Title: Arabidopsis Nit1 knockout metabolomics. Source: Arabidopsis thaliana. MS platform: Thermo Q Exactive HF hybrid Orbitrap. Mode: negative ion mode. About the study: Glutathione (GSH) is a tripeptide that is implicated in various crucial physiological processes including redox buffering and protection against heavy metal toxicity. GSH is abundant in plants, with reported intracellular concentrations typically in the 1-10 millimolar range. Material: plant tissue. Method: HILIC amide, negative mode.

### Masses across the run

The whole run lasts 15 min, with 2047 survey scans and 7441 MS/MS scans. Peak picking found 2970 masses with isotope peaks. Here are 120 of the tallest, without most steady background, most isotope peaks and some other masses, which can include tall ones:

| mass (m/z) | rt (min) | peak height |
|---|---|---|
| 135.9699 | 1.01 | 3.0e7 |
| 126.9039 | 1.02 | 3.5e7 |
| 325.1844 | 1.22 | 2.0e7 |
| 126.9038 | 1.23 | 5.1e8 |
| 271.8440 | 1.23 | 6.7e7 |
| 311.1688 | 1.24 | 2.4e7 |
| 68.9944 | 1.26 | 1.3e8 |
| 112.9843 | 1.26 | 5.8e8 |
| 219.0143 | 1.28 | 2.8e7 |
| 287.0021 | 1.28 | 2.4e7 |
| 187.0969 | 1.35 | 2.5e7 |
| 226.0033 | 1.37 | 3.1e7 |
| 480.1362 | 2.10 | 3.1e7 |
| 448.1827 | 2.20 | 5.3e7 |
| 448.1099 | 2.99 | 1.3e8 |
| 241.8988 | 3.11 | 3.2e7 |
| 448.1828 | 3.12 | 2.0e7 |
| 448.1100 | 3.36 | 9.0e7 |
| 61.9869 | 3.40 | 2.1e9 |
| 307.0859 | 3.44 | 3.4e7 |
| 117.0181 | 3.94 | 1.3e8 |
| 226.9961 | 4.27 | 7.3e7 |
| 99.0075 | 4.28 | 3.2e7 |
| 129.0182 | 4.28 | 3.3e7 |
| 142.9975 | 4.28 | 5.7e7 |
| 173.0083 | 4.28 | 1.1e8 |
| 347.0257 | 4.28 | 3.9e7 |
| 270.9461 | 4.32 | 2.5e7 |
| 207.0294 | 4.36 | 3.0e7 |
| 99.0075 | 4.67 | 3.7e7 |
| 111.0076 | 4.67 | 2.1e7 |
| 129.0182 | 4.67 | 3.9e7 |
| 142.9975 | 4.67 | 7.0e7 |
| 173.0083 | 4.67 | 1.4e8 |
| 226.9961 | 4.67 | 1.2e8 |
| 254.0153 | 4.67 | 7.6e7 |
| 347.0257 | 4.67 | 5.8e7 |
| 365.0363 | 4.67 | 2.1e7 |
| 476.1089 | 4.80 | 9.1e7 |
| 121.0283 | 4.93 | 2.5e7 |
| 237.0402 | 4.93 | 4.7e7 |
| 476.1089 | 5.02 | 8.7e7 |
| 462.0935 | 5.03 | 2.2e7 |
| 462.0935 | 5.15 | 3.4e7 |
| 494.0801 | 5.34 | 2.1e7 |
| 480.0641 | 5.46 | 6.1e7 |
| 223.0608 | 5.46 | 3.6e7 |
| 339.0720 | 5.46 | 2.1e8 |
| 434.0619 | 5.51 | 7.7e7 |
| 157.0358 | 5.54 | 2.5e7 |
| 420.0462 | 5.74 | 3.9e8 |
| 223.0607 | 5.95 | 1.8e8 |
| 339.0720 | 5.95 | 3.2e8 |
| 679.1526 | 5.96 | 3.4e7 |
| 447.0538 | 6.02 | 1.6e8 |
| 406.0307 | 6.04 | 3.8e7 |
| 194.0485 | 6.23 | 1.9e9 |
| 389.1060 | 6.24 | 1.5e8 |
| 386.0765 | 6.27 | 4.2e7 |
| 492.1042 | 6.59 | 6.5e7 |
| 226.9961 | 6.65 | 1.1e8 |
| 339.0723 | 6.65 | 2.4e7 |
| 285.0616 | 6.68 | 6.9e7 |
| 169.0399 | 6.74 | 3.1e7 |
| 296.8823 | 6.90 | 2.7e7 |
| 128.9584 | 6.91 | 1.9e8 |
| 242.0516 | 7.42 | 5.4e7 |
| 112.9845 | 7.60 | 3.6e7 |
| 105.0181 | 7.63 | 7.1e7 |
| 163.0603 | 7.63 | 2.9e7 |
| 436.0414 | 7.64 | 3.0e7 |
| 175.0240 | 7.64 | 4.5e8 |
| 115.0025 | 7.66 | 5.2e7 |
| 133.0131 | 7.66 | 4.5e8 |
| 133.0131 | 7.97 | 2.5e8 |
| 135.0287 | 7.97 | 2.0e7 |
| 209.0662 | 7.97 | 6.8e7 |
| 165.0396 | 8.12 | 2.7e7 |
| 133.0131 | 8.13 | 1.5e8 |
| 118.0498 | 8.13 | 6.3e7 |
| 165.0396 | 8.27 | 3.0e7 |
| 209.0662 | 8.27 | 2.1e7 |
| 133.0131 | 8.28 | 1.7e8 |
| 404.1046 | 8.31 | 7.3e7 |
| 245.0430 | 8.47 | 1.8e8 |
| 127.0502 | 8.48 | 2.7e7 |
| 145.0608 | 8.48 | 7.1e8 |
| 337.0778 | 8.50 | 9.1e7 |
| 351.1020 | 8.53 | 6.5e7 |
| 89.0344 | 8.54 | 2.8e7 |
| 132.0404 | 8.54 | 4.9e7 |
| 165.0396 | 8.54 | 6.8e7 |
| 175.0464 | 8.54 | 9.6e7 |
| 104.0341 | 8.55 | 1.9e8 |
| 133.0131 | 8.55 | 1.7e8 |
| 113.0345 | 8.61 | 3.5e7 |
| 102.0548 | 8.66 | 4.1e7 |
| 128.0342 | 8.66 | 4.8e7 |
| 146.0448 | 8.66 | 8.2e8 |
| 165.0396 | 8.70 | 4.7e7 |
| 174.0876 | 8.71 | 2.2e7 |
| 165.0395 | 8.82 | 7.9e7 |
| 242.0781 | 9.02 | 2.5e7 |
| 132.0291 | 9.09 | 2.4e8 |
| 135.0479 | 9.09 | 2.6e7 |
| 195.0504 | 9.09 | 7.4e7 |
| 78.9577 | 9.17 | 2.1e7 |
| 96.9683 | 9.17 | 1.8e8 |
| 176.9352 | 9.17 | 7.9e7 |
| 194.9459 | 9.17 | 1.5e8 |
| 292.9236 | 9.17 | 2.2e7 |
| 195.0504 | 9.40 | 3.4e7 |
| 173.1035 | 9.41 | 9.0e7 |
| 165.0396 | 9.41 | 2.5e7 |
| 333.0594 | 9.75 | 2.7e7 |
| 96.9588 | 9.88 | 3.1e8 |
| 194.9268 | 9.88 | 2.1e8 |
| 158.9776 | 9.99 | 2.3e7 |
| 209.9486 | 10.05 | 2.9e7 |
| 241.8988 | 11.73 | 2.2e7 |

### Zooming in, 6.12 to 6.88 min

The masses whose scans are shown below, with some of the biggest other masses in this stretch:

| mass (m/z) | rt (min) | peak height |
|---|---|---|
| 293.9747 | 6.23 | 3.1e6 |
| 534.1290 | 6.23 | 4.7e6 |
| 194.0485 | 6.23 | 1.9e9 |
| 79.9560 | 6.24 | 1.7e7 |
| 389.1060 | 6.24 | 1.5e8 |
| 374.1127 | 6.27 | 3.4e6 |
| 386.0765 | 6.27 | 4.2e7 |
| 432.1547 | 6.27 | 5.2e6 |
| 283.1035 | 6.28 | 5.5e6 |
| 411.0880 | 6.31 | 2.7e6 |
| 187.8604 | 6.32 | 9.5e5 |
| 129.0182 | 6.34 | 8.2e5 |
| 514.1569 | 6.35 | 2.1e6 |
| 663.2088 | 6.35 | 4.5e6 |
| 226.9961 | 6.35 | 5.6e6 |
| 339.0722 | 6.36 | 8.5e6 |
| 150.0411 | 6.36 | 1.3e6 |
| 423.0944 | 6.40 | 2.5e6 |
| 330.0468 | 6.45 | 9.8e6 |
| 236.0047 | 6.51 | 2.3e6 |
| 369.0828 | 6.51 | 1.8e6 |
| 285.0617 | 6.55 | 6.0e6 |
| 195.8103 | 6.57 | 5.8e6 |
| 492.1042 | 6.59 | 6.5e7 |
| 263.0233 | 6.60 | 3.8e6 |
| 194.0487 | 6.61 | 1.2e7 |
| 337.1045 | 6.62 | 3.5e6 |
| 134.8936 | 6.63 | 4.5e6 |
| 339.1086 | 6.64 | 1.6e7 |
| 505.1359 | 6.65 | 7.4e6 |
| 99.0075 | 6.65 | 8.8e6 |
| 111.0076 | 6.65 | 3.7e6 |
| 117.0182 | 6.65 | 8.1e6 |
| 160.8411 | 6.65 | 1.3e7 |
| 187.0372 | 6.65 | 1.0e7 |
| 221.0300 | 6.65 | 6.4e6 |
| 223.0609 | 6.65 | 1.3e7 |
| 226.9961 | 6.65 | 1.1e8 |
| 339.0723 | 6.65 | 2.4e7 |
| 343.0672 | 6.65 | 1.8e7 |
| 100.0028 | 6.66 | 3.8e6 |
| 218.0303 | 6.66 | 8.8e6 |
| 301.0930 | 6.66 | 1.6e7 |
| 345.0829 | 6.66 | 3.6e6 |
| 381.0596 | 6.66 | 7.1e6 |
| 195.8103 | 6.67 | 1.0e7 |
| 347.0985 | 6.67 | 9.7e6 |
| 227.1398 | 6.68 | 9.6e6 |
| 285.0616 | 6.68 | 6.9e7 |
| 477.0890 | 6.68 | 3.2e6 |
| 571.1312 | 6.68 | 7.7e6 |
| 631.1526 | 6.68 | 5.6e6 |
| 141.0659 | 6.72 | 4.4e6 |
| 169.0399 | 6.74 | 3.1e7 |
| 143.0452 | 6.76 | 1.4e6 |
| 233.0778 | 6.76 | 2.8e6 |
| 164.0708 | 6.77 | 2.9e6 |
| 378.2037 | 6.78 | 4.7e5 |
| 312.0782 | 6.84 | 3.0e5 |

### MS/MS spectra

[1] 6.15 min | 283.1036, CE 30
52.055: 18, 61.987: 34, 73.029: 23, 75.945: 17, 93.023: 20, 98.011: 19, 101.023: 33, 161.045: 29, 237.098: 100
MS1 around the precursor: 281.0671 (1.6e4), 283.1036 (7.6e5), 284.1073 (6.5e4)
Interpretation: Composition C10H19O9-; not identified further.

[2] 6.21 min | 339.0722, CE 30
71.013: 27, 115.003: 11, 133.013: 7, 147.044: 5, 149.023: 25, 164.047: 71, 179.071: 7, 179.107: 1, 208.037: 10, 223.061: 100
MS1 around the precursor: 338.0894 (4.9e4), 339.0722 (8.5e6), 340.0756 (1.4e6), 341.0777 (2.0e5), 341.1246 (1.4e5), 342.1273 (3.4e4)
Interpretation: [M-H]- of Sinapoyl malate (C15H16O9); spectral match. COc1cc(C=CC(=O)OC(CC(=O)O)C(=O)O)cc(OC)c1O.
Peak formulas, by exact mass: 223.061 C11H11O5- from *OC(=O)C=Cc1cc(OC)c(O)c(OC)c1 | 179.071 C10H11O3- from *C=Cc1cc(OC)c(O)c(OC)c1 | 149.023 C8H5O3- loss of C7H10O6 | 147.044 C9H7O2- loss of C6H8O7 | 133.013 C4H5O5- from *OC(CC(=O)O)C(=O)O | 115.003 C4H3O4- from *C(CC(=O)O)C(=O)O | 71.013 C3H3O2-

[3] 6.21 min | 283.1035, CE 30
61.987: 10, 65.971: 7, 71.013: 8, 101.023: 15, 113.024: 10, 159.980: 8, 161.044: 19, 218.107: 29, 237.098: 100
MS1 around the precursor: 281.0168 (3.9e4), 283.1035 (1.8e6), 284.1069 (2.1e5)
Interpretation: Composition C10H19O9-; not identified further. Confidence 1.00. Class: Organooxygen compounds.
Peak formulas, by exact mass: 237.098 C9H17O7- loss of CH2O2 | 161.044 C6H9O5- loss of C4H10O4 | 113.024 C5H5O3- | 101.023 C4H5O3- loss of C6H14O6 | 71.013 C3H3O2-

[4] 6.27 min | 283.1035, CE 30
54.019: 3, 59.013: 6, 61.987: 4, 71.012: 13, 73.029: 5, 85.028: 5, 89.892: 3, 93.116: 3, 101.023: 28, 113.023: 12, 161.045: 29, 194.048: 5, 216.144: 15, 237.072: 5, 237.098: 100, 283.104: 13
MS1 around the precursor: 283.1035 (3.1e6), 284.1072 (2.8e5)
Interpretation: Composition C10H19O9-; not identified further. Confidence 1.00. Class: Organooxygen compounds.
Peak formulas, by exact mass: 237.098 C9H17O7- loss of CH2O2 | 161.045 C6H9O5- loss of C4H10O4 | 113.023 C5H5O3- | 101.023 C4H5O3- loss of C6H14O6 | 85.028 C4H5O2- loss of C6H14O7 | 73.029 C3H5O2- | 71.012 C3H3O2- | 59.013 C2H3O2-

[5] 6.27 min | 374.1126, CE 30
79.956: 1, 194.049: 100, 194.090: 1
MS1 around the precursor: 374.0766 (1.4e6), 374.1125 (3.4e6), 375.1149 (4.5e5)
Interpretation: Composition C15H20NO10-; not identified further. A better scan would help confirm this. Some main peaks are unassigned, so the spectrum may be mixed.

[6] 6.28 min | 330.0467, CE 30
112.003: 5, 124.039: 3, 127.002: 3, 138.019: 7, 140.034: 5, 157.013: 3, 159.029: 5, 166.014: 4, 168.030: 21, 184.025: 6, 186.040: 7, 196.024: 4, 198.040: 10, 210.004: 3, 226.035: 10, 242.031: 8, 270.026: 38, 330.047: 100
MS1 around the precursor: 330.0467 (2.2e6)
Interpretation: Small ions: 140.034 C6H6NO3-, 127.002 C5H3O4-, 112.003 C4H2NO3-. Tentative formulas, best first: C13H16NO5S2-, score 0.09.

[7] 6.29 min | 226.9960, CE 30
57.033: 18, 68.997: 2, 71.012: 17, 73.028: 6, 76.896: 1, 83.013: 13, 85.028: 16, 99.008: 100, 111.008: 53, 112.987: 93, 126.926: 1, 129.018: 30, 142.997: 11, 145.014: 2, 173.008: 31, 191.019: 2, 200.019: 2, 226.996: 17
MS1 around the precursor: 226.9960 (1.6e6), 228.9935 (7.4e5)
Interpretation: Ion C6H8ClO7-, likely [M-H]- of C6H9ClO7; structure open. Confidence 0.81.
Chance of each structure: O=C1OC(C(O)CO)C2(O)OC12O as [M+Cl]-, p=0.08 | 5-[(1S)-1,2-dihydroxyethyl]-4-hydroperoxyoxolane-2,3-dione, O=C1OC(C(O)CO)C(OO)C1=O as [M+Cl]-, p=0.07 | 5-[(1S)-1,2-dihydroxyethyl]-3,3-dihydroxyoxolane-2,4-dione, O=C1OC(C(O)CO)C(=O)C1(O)O as [M+Cl]-, p=0.06 | O=C(O)C(O)C(O)C(Cl)C(O)C(=O)O as [M-H]- (in silico), p=0.04 | none of these, p=0.75
Peak formulas, by exact mass: 226.996 precursor | 173.008 C6H5O6- | 142.997 C5H3O5- | 129.018 C5H5O4- loss of CH3ClO3 | 112.987 C4HO4- | 111.008 C5H3O3- | 99.008 C4H3O3- loss of C2H5ClO4 | 85.028 C4H5O2- loss of C2H3ClO5 | 83.013 C4H3O2- loss of C2H5ClO5 | 73.028 C3H5O2- loss of C3H3ClO5 | 71.012 C3H3O2- loss of C3H5ClO5 | 57.033 C3H5O- loss of C3H3ClO6

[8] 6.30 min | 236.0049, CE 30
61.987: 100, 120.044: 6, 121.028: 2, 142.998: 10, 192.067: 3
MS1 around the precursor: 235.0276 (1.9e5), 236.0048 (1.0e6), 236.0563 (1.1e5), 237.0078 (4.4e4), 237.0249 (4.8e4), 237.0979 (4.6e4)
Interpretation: Tentative formulas, best first: C7H10NO4S2-, score 0.52; C6H6NO9-, score 0.48. Under C7H10NO4S2-: assigned ions: 142.998 C6H7S2-, 120.044 C7H6NO-.

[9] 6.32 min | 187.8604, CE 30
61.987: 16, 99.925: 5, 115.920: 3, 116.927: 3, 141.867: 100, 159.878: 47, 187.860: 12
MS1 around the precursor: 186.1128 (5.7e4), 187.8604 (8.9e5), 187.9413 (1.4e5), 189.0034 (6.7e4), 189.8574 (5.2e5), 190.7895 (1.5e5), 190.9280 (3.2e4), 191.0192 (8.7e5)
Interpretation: Likely inorganic or metal-containing ion. Confidence 0.80.

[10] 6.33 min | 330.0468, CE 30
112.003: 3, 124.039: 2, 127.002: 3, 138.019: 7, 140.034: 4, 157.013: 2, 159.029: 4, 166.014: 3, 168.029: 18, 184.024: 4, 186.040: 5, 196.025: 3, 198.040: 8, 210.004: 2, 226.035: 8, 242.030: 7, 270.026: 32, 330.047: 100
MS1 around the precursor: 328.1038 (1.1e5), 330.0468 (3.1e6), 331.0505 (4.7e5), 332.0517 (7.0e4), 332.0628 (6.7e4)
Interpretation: Small ions: 112.003 C4H2NO3-.

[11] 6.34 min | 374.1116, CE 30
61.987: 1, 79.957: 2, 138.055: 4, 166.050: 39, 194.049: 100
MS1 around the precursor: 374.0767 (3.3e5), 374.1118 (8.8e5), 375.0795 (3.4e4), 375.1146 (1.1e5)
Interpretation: Reads as magnesium adduct ion (MgC12H22N4O6S-). Confidence 0.54.

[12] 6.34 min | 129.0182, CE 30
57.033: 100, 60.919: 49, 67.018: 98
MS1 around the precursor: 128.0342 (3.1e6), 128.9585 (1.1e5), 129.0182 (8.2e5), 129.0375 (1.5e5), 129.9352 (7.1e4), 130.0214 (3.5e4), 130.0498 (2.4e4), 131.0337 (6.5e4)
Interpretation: Tentative composition C5H5O4-. Confidence 0.52.
Peak formulas, by exact mass: 67.018 C4H3O- loss of CH2O3 | 57.033 C3H5O- loss of C2O3

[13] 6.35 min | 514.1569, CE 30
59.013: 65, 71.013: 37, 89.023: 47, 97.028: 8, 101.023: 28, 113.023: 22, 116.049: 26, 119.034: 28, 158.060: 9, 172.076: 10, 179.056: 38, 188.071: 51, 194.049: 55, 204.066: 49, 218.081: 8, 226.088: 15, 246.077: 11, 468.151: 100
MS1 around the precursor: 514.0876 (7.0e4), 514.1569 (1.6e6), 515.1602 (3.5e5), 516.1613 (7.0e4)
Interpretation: Composition C22H28NO13-; not identified further. Confidence 0.94.
Peak formulas, by exact mass: 468.151 C21H26NO11- loss of CH2O2 | 218.081 C12H12NO3- | 204.066 C11H10NO3- | 188.071 C11H10NO2- | 179.056 C6H11O6- | 172.076 C11H10NO- | 158.060 C10H8NO- | 119.034 C4H7O4- | 116.049 C8H6N- | 113.023 C5H5O3- | 101.023 C4H5O3- | 97.028 C5H5O2- | 89.023 C3H5O3- | 71.013 C3H3O2- | 59.013 C2H3O2-

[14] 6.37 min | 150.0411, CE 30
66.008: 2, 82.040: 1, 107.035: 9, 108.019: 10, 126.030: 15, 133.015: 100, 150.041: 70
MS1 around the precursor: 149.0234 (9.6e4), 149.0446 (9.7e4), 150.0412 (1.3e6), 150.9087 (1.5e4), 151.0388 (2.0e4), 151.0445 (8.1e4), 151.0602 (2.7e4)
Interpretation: C5H5N5O, seen as [M-H]-. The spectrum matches guanine, N=c1nc(O)c2nc[nH]c2[nH]1 (MSI level 2).
Peak formulas, by exact mass: 150.041 precursor | 108.019 C4H2N3O- loss of CH2N2 | 107.035 C4H3N4- loss of HNCO | 82.040 C3H4N3- loss of C2N2O

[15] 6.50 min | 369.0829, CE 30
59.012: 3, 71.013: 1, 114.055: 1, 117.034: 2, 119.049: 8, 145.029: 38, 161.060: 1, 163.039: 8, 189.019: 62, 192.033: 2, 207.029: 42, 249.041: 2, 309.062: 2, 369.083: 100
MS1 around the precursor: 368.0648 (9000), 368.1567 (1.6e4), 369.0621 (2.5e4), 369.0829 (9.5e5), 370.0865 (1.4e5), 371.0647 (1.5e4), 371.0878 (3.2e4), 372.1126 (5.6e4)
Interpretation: Ion C16H17O10-, likely [M-H]- of C16H18O10; structure open. Confidence 0.99.
Peak formulas, by exact mass: 369.083 precursor | 207.029 C10H7O5- loss of C6H10O5 | 163.039 C9H7O3- | 145.029 C9H5O2- | 119.049 C8H7O- | 59.012 C2H3O2-

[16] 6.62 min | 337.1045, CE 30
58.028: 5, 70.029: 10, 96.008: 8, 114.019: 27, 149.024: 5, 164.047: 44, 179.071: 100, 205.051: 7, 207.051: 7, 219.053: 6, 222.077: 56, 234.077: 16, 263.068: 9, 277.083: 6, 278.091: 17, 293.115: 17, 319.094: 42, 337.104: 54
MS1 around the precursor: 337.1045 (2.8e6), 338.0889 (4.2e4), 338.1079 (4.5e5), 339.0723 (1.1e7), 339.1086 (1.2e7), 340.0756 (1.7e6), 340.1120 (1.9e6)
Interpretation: Ion C15H17N2O7-, likely [M-H]- of C15H18N2O7; structure open. Confidence 0.99. Class: Carboxylic acids and derivatives.
Chance of each structure for C15H18N2O7 [M-H]-: COc1cc(C=CC(=O)NC(CC(N)=O)C(=O)O)cc(OC)c1O (in silico), p=0.22 | none of these, p=0.78
Peak formulas, by exact mass: 337.104 precursor | 319.094 C15H15N2O6- loss of H2O | 234.077 C12H12NO4- loss of C3H5NO3 | 222.077 C11H12NO4- loss of C4H5NO3 | 207.051 C7H11O7- loss of C8H6N2 | 179.071 C10H11O3- loss of C5H6N2O4 | 149.024 C8H5O3- loss of C7H12N2O4 | 114.019 C4H4NO3- | 96.008 C4H2NO2- | 70.029 C3H4NO- | 58.028 C2H4NO-

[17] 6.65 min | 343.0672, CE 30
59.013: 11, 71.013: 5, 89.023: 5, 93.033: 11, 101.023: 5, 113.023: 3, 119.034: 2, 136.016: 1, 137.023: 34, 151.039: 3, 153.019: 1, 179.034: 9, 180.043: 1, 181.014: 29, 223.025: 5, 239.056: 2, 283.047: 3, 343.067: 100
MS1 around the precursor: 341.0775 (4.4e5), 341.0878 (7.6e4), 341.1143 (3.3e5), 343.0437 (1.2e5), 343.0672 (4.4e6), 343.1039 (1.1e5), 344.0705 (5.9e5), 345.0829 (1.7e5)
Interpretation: Ion C14H15O10-, likely [M-H]- of C14H16O10; structure open. Confidence 0.99.
Peak formulas, by exact mass: 343.067 precursor | 239.056 C11H11O6- loss of C3H4O4 | 223.025 C10H7O6- loss of C4H8O4 | 181.014 C8H5O5- loss of C6H10O5 | 179.034 C9H7O4- loss of C5H8O6 | 151.039 C8H7O3- loss of C6H8O7 | 137.023 C7H5O3- | 119.034 C4H7O4- | 113.023 C5H5O3- | 101.023 C4H5O3- | 93.033 C6H5O- | 89.023 C3H5O3- | 71.013 C3H3O2- | 59.013 C2H3O2-

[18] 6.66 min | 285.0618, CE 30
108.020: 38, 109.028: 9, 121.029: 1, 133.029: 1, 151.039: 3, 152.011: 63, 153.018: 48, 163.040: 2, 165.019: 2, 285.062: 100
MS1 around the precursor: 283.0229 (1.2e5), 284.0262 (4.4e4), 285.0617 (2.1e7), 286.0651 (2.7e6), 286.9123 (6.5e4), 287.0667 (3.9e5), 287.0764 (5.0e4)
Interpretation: Composition C12H13O8-; not identified further. Confidence 1.00.
Peak formulas, by exact mass: 285.062 precursor | 153.018 C7H5O4- loss of C5H8O4 | 109.028 C6H5O2- loss of C6H8O6

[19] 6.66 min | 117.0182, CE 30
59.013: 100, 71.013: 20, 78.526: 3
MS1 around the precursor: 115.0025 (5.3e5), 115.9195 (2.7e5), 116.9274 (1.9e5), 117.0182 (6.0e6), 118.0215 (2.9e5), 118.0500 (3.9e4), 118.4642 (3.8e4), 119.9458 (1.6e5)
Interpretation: Composition C4H5O4-; not identified further. Confidence 0.91.
Peak formulas, by exact mass: 71.013 C3H3O2- loss of CH2O2 | 59.013 C2H3O2- loss of C2H2O2

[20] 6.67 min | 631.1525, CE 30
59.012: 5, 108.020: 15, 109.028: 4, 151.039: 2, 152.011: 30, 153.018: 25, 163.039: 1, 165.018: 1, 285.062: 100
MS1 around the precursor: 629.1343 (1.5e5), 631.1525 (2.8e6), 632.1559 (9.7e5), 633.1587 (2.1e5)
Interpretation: Composition C26H31O18-; not identified further. This ion alone may not settle the call. Confidence 0.90.
Peak formulas, by exact mass: 285.062 C12H13O8- | 153.018 C7H5O4- | 59.012 C2H3O2-

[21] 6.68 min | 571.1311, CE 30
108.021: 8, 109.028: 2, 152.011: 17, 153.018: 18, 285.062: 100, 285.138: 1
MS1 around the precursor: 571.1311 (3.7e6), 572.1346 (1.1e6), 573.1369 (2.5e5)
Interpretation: Composition C24H27O16-; not identified further. Confidence 0.92. Class: Organooxygen compounds.
Peak formulas, by exact mass: 285.062 C12H13O8- | 153.018 C7H5O4-

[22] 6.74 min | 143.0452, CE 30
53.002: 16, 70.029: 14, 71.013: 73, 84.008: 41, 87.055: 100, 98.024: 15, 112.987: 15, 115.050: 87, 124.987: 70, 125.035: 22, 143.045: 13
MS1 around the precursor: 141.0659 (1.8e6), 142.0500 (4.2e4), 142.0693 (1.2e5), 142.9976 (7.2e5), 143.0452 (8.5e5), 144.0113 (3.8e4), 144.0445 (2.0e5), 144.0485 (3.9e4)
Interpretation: Formula only (level 4): ion C5H7N2O3-; adduct uncertain.
Peak formulas, by exact mass: 143.045 precursor | 125.035 C5H5N2O2- loss of H2O | 115.050 C4H7N2O2- loss of CO | 98.024 C4H4NO2- loss of CH3NO | 87.055 C3H7N2O- loss of C2O2 | 84.008 C3H2NO2- loss of C2H5NO | 71.013 C3H3O2- loss of C2H4N2O | 70.029 C3H4NO- loss of C2H3NO2 | 53.002 C3HO- loss of C2H6N2O2

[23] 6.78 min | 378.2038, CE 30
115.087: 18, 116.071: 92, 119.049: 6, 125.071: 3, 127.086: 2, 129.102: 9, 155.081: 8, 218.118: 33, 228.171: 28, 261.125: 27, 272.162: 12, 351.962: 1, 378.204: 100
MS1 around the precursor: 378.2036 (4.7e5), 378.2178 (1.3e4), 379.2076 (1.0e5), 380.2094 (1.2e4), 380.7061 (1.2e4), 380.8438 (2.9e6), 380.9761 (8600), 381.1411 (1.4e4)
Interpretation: Composition C19H28N3O5-; not identified further. Confidence 1.00.
Peak formulas, by exact mass: 378.204 precursor | 218.118 C13H16NO2- loss of C6H12N2O3 | 155.081 C7H11N2O2- | 129.102 C6H13N2O- | 119.049 C8H7O- | 116.071 C5H10NO2- | 115.087 C5H11N2O-

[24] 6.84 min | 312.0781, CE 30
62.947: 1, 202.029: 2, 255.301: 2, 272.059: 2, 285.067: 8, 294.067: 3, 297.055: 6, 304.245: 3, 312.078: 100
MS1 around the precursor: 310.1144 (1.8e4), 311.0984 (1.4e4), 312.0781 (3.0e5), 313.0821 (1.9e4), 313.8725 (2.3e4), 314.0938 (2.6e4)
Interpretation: Losses from the precursor: H2O to 294.067, HCN to 285.067.

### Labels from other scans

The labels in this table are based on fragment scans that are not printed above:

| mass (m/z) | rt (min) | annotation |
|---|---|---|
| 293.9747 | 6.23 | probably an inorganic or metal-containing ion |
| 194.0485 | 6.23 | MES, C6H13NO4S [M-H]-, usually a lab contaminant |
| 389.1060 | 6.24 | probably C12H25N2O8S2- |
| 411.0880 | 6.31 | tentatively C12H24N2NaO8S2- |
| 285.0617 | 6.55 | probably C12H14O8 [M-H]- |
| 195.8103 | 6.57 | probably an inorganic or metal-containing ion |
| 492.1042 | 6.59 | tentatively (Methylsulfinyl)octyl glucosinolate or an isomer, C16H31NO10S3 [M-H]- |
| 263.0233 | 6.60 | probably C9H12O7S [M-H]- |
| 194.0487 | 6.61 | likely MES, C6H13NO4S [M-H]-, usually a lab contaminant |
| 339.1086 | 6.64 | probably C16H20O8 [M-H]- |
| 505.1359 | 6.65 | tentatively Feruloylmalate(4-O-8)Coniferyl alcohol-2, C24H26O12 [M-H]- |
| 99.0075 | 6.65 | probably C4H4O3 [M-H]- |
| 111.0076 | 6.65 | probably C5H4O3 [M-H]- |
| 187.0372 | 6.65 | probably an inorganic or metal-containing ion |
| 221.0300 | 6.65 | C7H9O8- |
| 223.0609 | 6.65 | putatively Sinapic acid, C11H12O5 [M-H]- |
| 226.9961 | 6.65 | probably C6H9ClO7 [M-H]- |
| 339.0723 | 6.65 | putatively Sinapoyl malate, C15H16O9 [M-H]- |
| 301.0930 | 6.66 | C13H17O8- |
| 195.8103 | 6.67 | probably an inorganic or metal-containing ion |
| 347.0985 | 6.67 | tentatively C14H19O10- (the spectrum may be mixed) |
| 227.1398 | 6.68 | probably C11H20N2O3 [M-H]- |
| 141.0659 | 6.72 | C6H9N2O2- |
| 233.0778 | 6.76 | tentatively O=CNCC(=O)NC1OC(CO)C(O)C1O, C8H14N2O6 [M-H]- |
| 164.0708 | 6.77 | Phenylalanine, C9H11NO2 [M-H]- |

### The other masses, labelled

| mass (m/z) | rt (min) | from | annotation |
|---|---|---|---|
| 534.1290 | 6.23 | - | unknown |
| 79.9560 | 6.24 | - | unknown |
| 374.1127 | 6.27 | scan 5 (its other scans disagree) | probably C15H20NO10- (the spectrum may be mixed) |
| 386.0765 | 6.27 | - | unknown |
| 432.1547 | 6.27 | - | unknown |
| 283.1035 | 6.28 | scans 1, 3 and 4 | probably C10H19O9- |
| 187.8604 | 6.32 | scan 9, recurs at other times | probably an inorganic or metal-containing ion (perhaps background, or a peak's tail) |
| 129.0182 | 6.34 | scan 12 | tentatively C5H5O4- |
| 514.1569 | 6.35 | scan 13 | C22H28NO13- |
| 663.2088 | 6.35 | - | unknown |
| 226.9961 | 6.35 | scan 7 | probably C6H9ClO7 [M-H]- |
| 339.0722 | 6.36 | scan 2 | putatively Sinapoyl malate, C15H16O9 [M-H]- |
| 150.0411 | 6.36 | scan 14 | putatively guanine, C5H5N5O [M-H]- |
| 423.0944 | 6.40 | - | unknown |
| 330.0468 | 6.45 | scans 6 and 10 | unknown |
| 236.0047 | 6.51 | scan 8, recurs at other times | unknown (perhaps background, or a peak's tail) |
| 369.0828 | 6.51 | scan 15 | probably C16H18O10 [M-H]- |
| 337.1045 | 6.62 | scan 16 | probably C15H18N2O7 [M-H]- |
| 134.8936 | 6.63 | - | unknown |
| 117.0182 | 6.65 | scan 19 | C4H5O4- |
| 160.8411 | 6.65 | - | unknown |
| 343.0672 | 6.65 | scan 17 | probably C14H16O10 [M-H]- |
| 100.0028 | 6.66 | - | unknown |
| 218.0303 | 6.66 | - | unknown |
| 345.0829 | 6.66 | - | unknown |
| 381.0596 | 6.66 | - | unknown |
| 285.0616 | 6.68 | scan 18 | C12H13O8- |
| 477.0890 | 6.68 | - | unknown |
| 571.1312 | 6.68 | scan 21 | C24H27O16- |
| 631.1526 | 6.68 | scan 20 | probably C26H31O18- |
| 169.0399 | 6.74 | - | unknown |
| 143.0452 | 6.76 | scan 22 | C5H7N2O3- |
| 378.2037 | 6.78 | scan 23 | C19H28N3O5- |
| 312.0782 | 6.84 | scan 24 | unknown |